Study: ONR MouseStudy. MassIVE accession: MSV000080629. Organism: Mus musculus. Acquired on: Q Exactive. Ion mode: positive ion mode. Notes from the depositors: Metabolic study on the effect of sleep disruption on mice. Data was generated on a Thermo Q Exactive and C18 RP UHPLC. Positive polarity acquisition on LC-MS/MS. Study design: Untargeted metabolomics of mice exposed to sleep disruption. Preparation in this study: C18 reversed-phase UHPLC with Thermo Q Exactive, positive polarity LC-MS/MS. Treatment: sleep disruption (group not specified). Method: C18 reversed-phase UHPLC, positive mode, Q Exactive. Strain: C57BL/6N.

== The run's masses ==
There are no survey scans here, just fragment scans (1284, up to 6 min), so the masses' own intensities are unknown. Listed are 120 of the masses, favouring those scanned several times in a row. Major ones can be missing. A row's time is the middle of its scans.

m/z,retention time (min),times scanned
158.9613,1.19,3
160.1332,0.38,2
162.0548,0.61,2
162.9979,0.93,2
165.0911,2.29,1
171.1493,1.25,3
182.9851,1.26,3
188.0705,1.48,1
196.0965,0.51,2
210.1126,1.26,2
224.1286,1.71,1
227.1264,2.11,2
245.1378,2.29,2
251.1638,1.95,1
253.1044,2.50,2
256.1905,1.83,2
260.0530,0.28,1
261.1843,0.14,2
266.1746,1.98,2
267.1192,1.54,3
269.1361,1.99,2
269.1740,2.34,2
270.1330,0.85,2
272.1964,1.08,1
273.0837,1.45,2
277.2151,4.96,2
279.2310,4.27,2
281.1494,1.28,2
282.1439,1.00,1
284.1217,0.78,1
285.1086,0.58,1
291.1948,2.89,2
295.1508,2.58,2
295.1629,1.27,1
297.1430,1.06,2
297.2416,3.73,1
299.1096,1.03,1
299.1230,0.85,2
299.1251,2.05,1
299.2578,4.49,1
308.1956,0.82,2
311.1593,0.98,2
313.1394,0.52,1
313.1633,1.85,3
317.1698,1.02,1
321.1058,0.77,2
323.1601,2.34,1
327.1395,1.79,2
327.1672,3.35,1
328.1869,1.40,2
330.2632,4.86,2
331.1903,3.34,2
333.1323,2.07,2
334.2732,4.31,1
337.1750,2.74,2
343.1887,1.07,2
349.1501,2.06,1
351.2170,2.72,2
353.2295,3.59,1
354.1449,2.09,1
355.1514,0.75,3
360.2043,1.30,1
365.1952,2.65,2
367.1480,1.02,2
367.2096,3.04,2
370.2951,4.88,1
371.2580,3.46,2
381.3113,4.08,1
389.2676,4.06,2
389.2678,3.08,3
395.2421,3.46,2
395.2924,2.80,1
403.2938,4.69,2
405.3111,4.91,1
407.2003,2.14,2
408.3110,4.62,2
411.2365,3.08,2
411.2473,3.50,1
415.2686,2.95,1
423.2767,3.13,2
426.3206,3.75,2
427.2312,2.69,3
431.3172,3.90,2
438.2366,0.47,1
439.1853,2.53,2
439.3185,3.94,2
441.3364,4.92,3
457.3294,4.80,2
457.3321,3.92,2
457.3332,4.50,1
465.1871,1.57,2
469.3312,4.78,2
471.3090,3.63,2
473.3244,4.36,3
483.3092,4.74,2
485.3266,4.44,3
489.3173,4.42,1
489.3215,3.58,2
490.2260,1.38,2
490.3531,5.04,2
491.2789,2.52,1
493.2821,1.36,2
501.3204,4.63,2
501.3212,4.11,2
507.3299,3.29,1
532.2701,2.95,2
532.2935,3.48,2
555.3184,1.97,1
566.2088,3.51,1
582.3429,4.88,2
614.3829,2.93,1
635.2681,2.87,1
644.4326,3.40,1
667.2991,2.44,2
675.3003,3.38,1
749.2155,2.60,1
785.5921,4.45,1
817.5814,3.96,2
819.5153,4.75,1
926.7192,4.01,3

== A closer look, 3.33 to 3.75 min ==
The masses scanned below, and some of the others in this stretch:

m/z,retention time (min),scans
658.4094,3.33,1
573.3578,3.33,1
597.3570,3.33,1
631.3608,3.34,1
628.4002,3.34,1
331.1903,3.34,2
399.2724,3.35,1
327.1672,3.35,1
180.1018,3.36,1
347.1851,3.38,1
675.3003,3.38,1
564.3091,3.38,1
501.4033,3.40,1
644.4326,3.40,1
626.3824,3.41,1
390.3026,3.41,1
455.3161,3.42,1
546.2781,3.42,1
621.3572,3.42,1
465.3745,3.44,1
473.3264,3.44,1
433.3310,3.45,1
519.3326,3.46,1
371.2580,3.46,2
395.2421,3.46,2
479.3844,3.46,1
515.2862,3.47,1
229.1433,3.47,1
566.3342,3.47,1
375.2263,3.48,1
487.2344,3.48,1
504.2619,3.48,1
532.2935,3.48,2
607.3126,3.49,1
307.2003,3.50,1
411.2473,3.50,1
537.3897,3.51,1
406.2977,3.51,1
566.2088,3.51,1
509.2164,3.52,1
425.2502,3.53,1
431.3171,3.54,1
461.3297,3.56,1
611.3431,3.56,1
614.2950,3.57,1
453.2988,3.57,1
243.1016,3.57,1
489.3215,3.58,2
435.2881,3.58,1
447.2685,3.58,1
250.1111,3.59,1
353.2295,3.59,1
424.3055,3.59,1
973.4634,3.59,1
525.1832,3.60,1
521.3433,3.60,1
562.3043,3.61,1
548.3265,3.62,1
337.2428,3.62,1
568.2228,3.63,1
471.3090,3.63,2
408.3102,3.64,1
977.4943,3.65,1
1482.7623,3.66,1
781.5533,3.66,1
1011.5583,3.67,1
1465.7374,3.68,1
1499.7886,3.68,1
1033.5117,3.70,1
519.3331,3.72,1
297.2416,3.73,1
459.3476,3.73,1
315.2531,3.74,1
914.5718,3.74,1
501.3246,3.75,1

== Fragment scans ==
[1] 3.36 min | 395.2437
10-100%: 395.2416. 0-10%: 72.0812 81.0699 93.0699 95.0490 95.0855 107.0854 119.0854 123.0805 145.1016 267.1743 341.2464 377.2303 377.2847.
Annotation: By mass alone: 145.1016 C11H13+, 119.0854 C9H11+, 107.0854 C8H11+, 95.0855 C7H11+, 93.0699 C7H9+, 81.0699 C6H9+, 72.0812 C4H10N+.

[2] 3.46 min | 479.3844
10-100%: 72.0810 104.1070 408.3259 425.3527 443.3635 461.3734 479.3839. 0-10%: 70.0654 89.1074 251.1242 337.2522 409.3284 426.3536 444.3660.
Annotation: Tentative: Putrescine-CA (C28H50N2O4, [M+H]+), NCCCCNC(=O)CCC(C)C1CCC2C3C(O)CC4CC(O)CCC4(C)C3CC(O)C12C, or a close isomer.
Peaks: 72.0810 = C4H10N+; 89.1074 = C4H13N2+; 408.3259 = C28H42NO+; 425.3527 = C28H45N2O+; 443.3635 = C28H47N2O2+; 461.3734 = C28H49N2O3+; 479.3839 = C28H51N2O4+ (precursor)

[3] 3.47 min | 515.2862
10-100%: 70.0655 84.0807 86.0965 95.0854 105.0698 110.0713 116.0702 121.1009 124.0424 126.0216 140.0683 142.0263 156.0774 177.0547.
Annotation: By mass alone: 116.0702 C5H10NO2+, 105.0698 C8H9+, 95.0854 C7H11+, 86.0965 C5H12N+, 84.0807 C5H10N+, 70.0655 C4H8N+.

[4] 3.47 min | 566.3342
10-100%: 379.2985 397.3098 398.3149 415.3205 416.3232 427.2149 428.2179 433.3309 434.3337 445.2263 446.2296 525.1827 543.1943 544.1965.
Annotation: The ion is C27H52NO9S+. This scan alone may not settle the call.

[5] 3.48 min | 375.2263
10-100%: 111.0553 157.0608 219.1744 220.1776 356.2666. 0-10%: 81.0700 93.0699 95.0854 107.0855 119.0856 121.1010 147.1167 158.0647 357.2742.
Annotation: Tentative composition C24H32NaO2+. This ion alone may not settle the call.

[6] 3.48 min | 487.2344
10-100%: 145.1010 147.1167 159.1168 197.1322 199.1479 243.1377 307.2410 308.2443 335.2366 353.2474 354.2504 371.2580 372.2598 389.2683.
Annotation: Likely formula C24H38O8S ([M+H]+, ion C24H39O8S+).

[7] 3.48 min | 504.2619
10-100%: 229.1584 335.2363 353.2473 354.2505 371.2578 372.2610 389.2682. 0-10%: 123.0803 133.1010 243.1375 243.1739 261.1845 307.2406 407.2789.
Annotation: Elutes with scan 6, and together they fit one molecule, C24H38O8S, as [M+H]+ there and [M+NH4]+ here. That would make the ion C24H42NO8S+.

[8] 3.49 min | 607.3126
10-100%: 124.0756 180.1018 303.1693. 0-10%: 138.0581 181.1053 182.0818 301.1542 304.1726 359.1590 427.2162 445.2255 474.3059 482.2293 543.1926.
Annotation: Likely formula C33H42N4O7 ([M+H]+, ion C33H43N4O7+).
Peaks: 124.0756 = C7H10NO+; 180.1018 = C10H14NO2+; 301.1542 = C17H21N2O3+; 303.1693 = C17H23N2O3+

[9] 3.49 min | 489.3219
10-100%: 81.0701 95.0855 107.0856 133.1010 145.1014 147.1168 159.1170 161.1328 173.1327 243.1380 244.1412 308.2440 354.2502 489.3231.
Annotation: Tentative composition C29H45O6+.
Peaks: 81.0701 = C6H9+; 95.0855 = C7H11+; 107.0856 = C8H11+; 133.1010 = C10H13+; 145.1014 = C11H13+; 147.1168 = C11H15+; 159.1170 = C12H15+; 161.1328 = C12H17+; 173.1327 = C13H17+; 243.1380 = C16H19O2+; 489.3231 = C29H45O6+ (precursor)

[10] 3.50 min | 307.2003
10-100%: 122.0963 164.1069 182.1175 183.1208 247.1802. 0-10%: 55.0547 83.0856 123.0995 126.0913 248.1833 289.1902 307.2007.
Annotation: Tentative composition C17H27N2O3+.
Peaks: 83.0856 = C6H11+; 122.0963 = C8H12N+; 126.0913 = C7H12NO+; 164.1069 = C10H14NO+; 182.1175 = C10H16NO2+; 247.1802 = C15H23N2O+; 307.2007 = C17H27N2O3+ (precursor)

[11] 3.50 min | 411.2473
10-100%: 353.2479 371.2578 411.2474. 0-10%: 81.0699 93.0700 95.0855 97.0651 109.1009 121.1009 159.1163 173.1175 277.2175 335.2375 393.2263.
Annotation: By mass alone: 159.1163 C12H15+, 109.1009 C8H13+, 95.0855 C7H11+, 93.0700 C7H9+, 81.0699 C6H9+.

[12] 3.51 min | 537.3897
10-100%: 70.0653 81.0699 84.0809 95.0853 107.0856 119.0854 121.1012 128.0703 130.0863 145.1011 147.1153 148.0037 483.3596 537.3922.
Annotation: Tentative composition C30H53N2O6+. This scan alone may not settle the call.
Candidates for C30H52N2O6 [M+H]+, with the chance of each: Lys-CA, CC(CCC(=O)NC(CCCCN)C(=O)O)C1CCC2C3C(O)CC4CC(O)CCC4(C)C3CC(O)C12C, p=6%; Lys-bMCA, CC(CCC(=O)NC(CCCCN)C(=O)O)C1CCC2C3C(O)C(O)C4CC(O)CCC4(C)C3CCC12C (in silico), p=4%; not listed, p=90%
Peaks: 70.0653 = C4H8N+; 81.0699 = C6H9+; 84.0809 = C5H10N+; 95.0853 = C7H11+; 107.0856 = C8H11+; 119.0854 = C9H11+; 128.0703 = C6H10NO2+; 130.0863 = C6H12NO2+; 145.1011 = C11H13+; 483.3596 = C30H47N2O3+; 537.3922 = C30H53N2O6+ (precursor)

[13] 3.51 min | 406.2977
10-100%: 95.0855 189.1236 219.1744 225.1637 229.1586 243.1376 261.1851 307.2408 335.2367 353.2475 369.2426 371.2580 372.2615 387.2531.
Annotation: Tentative composition C24H40NO4+. This scan alone may not settle the call.
Candidates for C24H36O4 [M+NH4]+, with the chance of each: 3,12-Diketocholanic acid, CC(CCC(=O)O)C1CCC2C3CCC4CC(=O)CCC4(C)C3CC(=O)C12C, p=24%; 3,6-Diketocholanic acid, CC(CCC(=O)O)C1CCC2C3CC(=O)C4CC(=O)CCC4(C)C3CCC12C, p=3%; not listed, p=73%
Peaks: 95.0855 = C7H11+; 219.1744 = C15H23O+; 229.1586 = C16H21O+; 261.1851 = C17H25O2+; 307.2408 = C23H31+; 335.2367 = C24H31O+; 353.2475 = C24H33O2+; 371.2580 = C24H35O3+

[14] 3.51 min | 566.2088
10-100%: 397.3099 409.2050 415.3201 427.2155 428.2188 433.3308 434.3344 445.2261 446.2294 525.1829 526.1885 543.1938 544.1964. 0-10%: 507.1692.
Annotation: Not annotated.

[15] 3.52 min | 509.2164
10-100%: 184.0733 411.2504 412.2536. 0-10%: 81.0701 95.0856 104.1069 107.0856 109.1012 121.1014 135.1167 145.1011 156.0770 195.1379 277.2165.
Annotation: Elutes with scan 6, and the two masses fit one molecule, C24H38O8S, as [M+H]+ there and [M+Na]+ here. So this ion is probably C24H38NaO8S+.
Candidates for C24H38O8S [M+Na]+, with the chance of each: CC(CCC(=O)O)C1CCC2C3C(O)CC4CC(OS(=O)(=O)O)CCC4(C)C3CC(=O)C12C (in silico), p=10%; CC(CCC(=O)O)C1CCC2C3C(OS(=O)(=O)O)CC4CC(=O)CCC4(C)C3CC(O)C12C, p=10%; not listed, p=80%
Peaks: 95.0856 = C7H11+; 107.0856 = C8H11+; 109.1012 = C8H13+; 277.2165 = C18H29O2+; 411.2504 = C24H36NaO4+

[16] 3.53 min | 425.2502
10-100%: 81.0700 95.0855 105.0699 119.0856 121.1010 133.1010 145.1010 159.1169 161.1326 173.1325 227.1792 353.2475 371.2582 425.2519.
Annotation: By mass alone: 173.1325 C13H17+, 161.1326 C12H17+, 159.1169 C12H15+, 145.1010 C11H13+, 133.1010 C10H13+, 119.0856 C9H11+, 105.0699 C8H9+, 95.0855 C7H11+, 81.0700 C6H9+.

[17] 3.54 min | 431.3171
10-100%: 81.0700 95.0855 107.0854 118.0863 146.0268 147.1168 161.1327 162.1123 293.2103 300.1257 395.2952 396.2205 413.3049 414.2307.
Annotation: Likely formula C27H42O4 ([M+H]+, ion C27H43O4+).
Peaks: 81.0700 = C6H9+; 95.0855 = C7H11+; 107.0854 = C8H11+; 147.1168 = C11H15+; 161.1327 = C12H17+; 293.2103 = C18H29O3+; 395.2952 = C27H39O2+; 413.3049 = C27H41O3+

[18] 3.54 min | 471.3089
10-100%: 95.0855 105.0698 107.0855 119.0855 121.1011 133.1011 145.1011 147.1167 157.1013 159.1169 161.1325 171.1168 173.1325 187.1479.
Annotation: Likely formula C29H42O5 ([M+H]+, ion C29H43O5+).
Peaks: 95.0855 = C7H11+; 105.0698 = C8H9+; 107.0855 = C8H11+; 119.0855 = C9H11+; 133.1011 = C10H13+; 145.1011 = C11H13+; 147.1167 = C11H15+; 157.1013 = C12H13+; 159.1169 = C12H15+; 161.1325 = C12H17+; 171.1168 = C13H15+; 173.1325 = C13H17+; 187.1479 = C14H19+

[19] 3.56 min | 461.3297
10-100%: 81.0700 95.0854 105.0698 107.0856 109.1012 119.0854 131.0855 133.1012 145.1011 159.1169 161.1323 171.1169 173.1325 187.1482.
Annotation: Ranked ion formulas (unconfirmed): C28H46ClN2O+ 0.10. By mass alone: 173.1325 C13H17+, 171.1169 C13H15+, 161.1323 C12H17+, 159.1169 C12H15+, 145.1011 C11H13+, 133.1012 C10H13+, 131.0855 C10H11+, 119.0854 C9H11+, 109.1012 C8H13+, 107.0856 C8H11+, 105.0698 C8H9+, 95.0854 C7H11+, 81.0700 C6H9+.

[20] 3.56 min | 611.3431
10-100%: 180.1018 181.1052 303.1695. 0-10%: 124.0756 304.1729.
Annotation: Tentative composition C33H47N4O7+. Class: Tetrapyrroles and derivatives.
Peaks: 124.0756 = C7H10NO+; 180.1018 = C10H14NO2+; 303.1695 = C17H23N2O3+

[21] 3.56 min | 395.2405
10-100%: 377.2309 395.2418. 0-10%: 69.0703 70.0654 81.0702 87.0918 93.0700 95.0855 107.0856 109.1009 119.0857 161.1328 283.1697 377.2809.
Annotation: Ranked ion formulas (unconfirmed): C18H31N6O4+ 0.10. Losses from the precursor: H2O to 377.2309. By mass alone: 161.1328 C12H17+, 119.0857 C9H11+, 109.1009 C8H13+, 107.0856 C8H11+, 95.0855 C7H11+, 93.0700 C7H9+, 87.0918 C4H11N2+, 81.0702 C6H9+, 70.0654 C4H8N+, 69.0703 C5H9+.

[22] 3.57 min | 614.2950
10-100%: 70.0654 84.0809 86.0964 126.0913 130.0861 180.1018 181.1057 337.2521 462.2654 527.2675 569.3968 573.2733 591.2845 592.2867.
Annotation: By mass alone: 86.0964 C5H12N+, 84.0809 C5H10N+, 70.0654 C4H8N+.

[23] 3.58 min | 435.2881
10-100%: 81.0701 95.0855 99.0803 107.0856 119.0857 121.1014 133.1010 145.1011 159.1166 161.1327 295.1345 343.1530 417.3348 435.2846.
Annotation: By mass alone: 161.1327 C12H17+, 159.1166 C12H15+, 145.1011 C11H13+, 133.1010 C10H13+, 119.0857 C9H11+, 107.0856 C8H11+, 95.0855 C7H11+, 81.0701 C6H9+.

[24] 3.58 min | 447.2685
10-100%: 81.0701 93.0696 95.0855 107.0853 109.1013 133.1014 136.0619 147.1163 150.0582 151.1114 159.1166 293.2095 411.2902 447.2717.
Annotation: Losses from the precursor: HCl to 411.2902. By mass alone: 159.1166 C12H15+, 147.1163 C11H15+, 133.1014 C10H13+, 109.1013 C8H13+, 107.0853 C8H11+, 95.0855 C7H11+, 93.0696 C7H9+, 81.0701 C6H9+.

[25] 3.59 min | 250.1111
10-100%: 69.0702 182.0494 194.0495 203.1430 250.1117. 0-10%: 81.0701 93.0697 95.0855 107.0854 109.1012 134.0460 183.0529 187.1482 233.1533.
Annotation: [M+H]+ of C11H15N5S; best candidate, uncertain: N-(3-methylbut-2-enyl)-2-methylsulfanyl-7H-purin-6-amine, CSc1nc(NCC=C(C)C)c2[nH]cnc2n1.
Candidates for C11H15N5S [M+H]+, with the chance of each: N-(3-methylbut-2-enyl)-2-methylsulfanyl-7H-purin-6-amine, CSc1nc(NCC=C(C)C)c2[nH]cnc2n1, p=59%; not listed, p=41%
Peaks: 69.0702 = C5H9+; 182.0494 = C6H8N5S+; 194.0495 = C7H8N5S+; 250.1117 = C11H16N5S+ (precursor)

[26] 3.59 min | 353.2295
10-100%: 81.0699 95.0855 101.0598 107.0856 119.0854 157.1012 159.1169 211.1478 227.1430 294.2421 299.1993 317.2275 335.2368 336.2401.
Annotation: Likely formula C20H32O5 ([M+H]+, ion C20H33O5+). This scan alone may not settle the call.
Candidates for C20H32O5 [M+H]+, with the chance of each: Prostaglandin E2, CCCCCC(O)C=CC1C(O)CC(=O)C1CC=CCCCC(=O)O, p=18%; Thromboxane A2, CCCCCC(O)C=CC1OC2CC(O2)C1CC=CCCCC(=O)O, p=6%; not listed, p=76%
Peaks: 81.0699 = C6H9+; 95.0855 = C7H11+; 101.0598 = C5H9O2+; 107.0856 = C8H11+; 119.0854 = C9H11+; 157.1012 = C12H13+; 159.1169 = C12H15+; 299.1993 = C20H27O2+

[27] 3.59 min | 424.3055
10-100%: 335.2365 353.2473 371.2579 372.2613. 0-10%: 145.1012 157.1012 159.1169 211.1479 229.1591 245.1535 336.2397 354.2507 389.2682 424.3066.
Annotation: [M+NH4]+ of C24H38O5; probably 3-Dehydrocholic acid, CC(CCC(=O)O)C1CCC2C3C(O)CC4CC(=O)CCC4(C)C3CC(O)C12C or a near isomer.
Candidates for C24H38O5 [M+NH4]+, with the chance of each: 3-Dehydrocholic acid, CC(CCC(=O)O)C1CCC2C3C(O)CC4CC(=O)CCC4(C)C3CC(O)C12C, p=39%; not listed, p=61%
Peaks: 159.1169 = C12H15+; 335.2365 = C24H31O+; 353.2473 = C24H33O2+; 371.2579 = C24H35O3+; 389.2682 = C24H37O4+; 424.3066 = C24H42NO5+ (precursor)

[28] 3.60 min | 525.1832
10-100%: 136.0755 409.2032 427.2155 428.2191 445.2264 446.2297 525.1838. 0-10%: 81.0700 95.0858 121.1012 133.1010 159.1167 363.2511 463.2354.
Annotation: Losses from the precursor: SO3 to 445.2264. By mass alone: 159.1167 C12H15+, 133.1010 C10H13+, 95.0858 C7H11+, 81.0700 C6H9+.

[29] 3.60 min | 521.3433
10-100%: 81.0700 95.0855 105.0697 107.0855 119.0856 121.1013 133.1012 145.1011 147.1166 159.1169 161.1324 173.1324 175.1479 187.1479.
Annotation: Ranked ion formulas (unconfirmed): C25H49N2O9+ 0.15. By mass alone: 173.1324 C13H17+, 161.1324 C12H17+, 159.1169 C12H15+, 147.1166 C11H15+, 145.1011 C11H13+, 133.1012 C10H13+, 119.0856 C9H11+, 107.0855 C8H11+, 105.0697 C8H9+, 95.0855 C7H11+, 81.0700 C6H9+.

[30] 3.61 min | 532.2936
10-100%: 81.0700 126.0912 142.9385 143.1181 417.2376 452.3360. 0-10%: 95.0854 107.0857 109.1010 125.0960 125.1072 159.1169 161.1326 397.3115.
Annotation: Losses from the precursor: SO3 to 452.3360. By mass alone: 161.1326 C12H17+, 159.1169 C12H15+, 125.1072 C7H13N2+, 109.1010 C8H13+, 107.0857 C8H11+, 95.0854 C7H11+, 81.0700 C6H9+.

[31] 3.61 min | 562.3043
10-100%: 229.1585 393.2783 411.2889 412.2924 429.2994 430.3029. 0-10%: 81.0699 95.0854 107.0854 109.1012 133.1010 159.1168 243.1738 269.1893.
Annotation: Likely formula C27H44O9S ([M+NH4]+, ion C27H48NO9S+).

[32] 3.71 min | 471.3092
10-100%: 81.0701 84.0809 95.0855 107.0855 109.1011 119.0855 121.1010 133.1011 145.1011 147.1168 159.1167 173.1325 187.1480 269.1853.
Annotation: By mass alone: 173.1325 C13H17+, 159.1167 C12H15+, 147.1168 C11H15+, 145.1011 C11H13+, 133.1011 C10H13+, 119.0855 C9H11+, 109.1011 C8H13+, 107.0855 C8H11+, 95.0855 C7H11+, 84.0809 C5H10N+, 81.0701 C6H9+.

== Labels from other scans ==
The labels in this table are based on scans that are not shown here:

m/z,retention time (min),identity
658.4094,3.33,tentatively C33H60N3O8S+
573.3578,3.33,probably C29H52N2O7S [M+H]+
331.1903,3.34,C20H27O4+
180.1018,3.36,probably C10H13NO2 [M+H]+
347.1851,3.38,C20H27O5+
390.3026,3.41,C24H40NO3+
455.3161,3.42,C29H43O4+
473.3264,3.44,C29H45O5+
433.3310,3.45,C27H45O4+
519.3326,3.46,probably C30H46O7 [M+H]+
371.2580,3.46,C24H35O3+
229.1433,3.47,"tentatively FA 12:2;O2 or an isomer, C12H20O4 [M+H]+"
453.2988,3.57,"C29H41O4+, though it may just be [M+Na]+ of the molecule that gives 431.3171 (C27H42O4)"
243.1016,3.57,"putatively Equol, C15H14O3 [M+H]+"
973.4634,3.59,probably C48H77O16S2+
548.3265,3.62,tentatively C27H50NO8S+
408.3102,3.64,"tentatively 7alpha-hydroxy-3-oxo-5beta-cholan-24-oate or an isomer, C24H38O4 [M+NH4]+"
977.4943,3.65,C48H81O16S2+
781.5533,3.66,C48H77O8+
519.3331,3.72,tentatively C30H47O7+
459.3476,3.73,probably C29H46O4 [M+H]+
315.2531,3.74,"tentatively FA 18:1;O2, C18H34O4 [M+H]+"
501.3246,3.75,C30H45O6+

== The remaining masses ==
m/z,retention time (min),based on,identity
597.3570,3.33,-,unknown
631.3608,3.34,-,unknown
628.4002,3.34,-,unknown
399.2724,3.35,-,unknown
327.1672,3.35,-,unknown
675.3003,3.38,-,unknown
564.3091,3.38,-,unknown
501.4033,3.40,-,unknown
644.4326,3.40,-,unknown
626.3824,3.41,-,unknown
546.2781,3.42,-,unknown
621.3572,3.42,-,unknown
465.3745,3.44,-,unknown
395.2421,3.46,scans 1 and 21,unknown
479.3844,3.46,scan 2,"tentatively Putrescine-CA or an isomer, C28H50N2O4 [M+H]+"
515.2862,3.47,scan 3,unknown
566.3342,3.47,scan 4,probably C27H52NO9S+
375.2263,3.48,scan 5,tentatively C24H32NaO2+
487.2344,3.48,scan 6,probably C24H38O8S [M+H]+
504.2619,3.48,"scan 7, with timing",probably [M+NH4]+ of the molecule that gives 487.2344 (C24H38O8S)
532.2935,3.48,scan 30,unknown
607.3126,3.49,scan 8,probably C33H42N4O7 [M+H]+
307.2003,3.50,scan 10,tentatively C17H27N2O3+
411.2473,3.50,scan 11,unknown
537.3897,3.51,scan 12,tentatively C30H53N2O6+
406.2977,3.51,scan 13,tentatively C24H40NO4+
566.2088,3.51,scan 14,unknown
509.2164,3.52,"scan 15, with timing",probably [M+Na]+ of the molecule that gives 487.2344 (C24H38O8S)
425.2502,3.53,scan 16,unknown
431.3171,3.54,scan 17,probably C27H42O4 [M+H]+
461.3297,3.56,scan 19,unknown
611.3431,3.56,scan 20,tentatively C33H47N4O7+
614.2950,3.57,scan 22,unknown
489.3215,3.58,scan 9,tentatively C29H45O6+
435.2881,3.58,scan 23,unknown
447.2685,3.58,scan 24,unknown
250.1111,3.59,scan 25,"tentatively N-(3-methylbut-2-enyl)-2-methylsulfanyl-7H-purin-6-amine, C11H15N5S [M+H]+"
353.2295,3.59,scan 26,probably C20H32O5 [M+H]+
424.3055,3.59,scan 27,"likely 3-Dehydrocholic acid or an isomer, C24H38O5 [M+NH4]+"
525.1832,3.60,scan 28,unknown
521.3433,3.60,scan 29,unknown
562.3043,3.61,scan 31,probably C27H44O9S [M+NH4]+
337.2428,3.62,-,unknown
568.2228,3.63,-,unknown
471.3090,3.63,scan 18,probably C29H42O5 [M+H]+
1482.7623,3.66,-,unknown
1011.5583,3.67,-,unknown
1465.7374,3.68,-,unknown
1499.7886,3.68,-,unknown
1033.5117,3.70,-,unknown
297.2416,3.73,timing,probably [M+H-H2O]+ of the molecule that gives 315.2531 (tentatively FA 18:1;O2)
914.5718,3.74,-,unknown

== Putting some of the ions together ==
- At 3.48 min, 3 masses probably come from one molecule, C24H38O8S: 487.2344 [M+H]+, 509.2164 [M+Na]+ and 504.2619 [M+NH4]+.
- At 3.74 min, 2 masses probably come from one molecule, tentatively FA 18:1;O2 (C18H34O4): 315.2531 [M+H]+ and 297.2416 [M+H-H2O]+.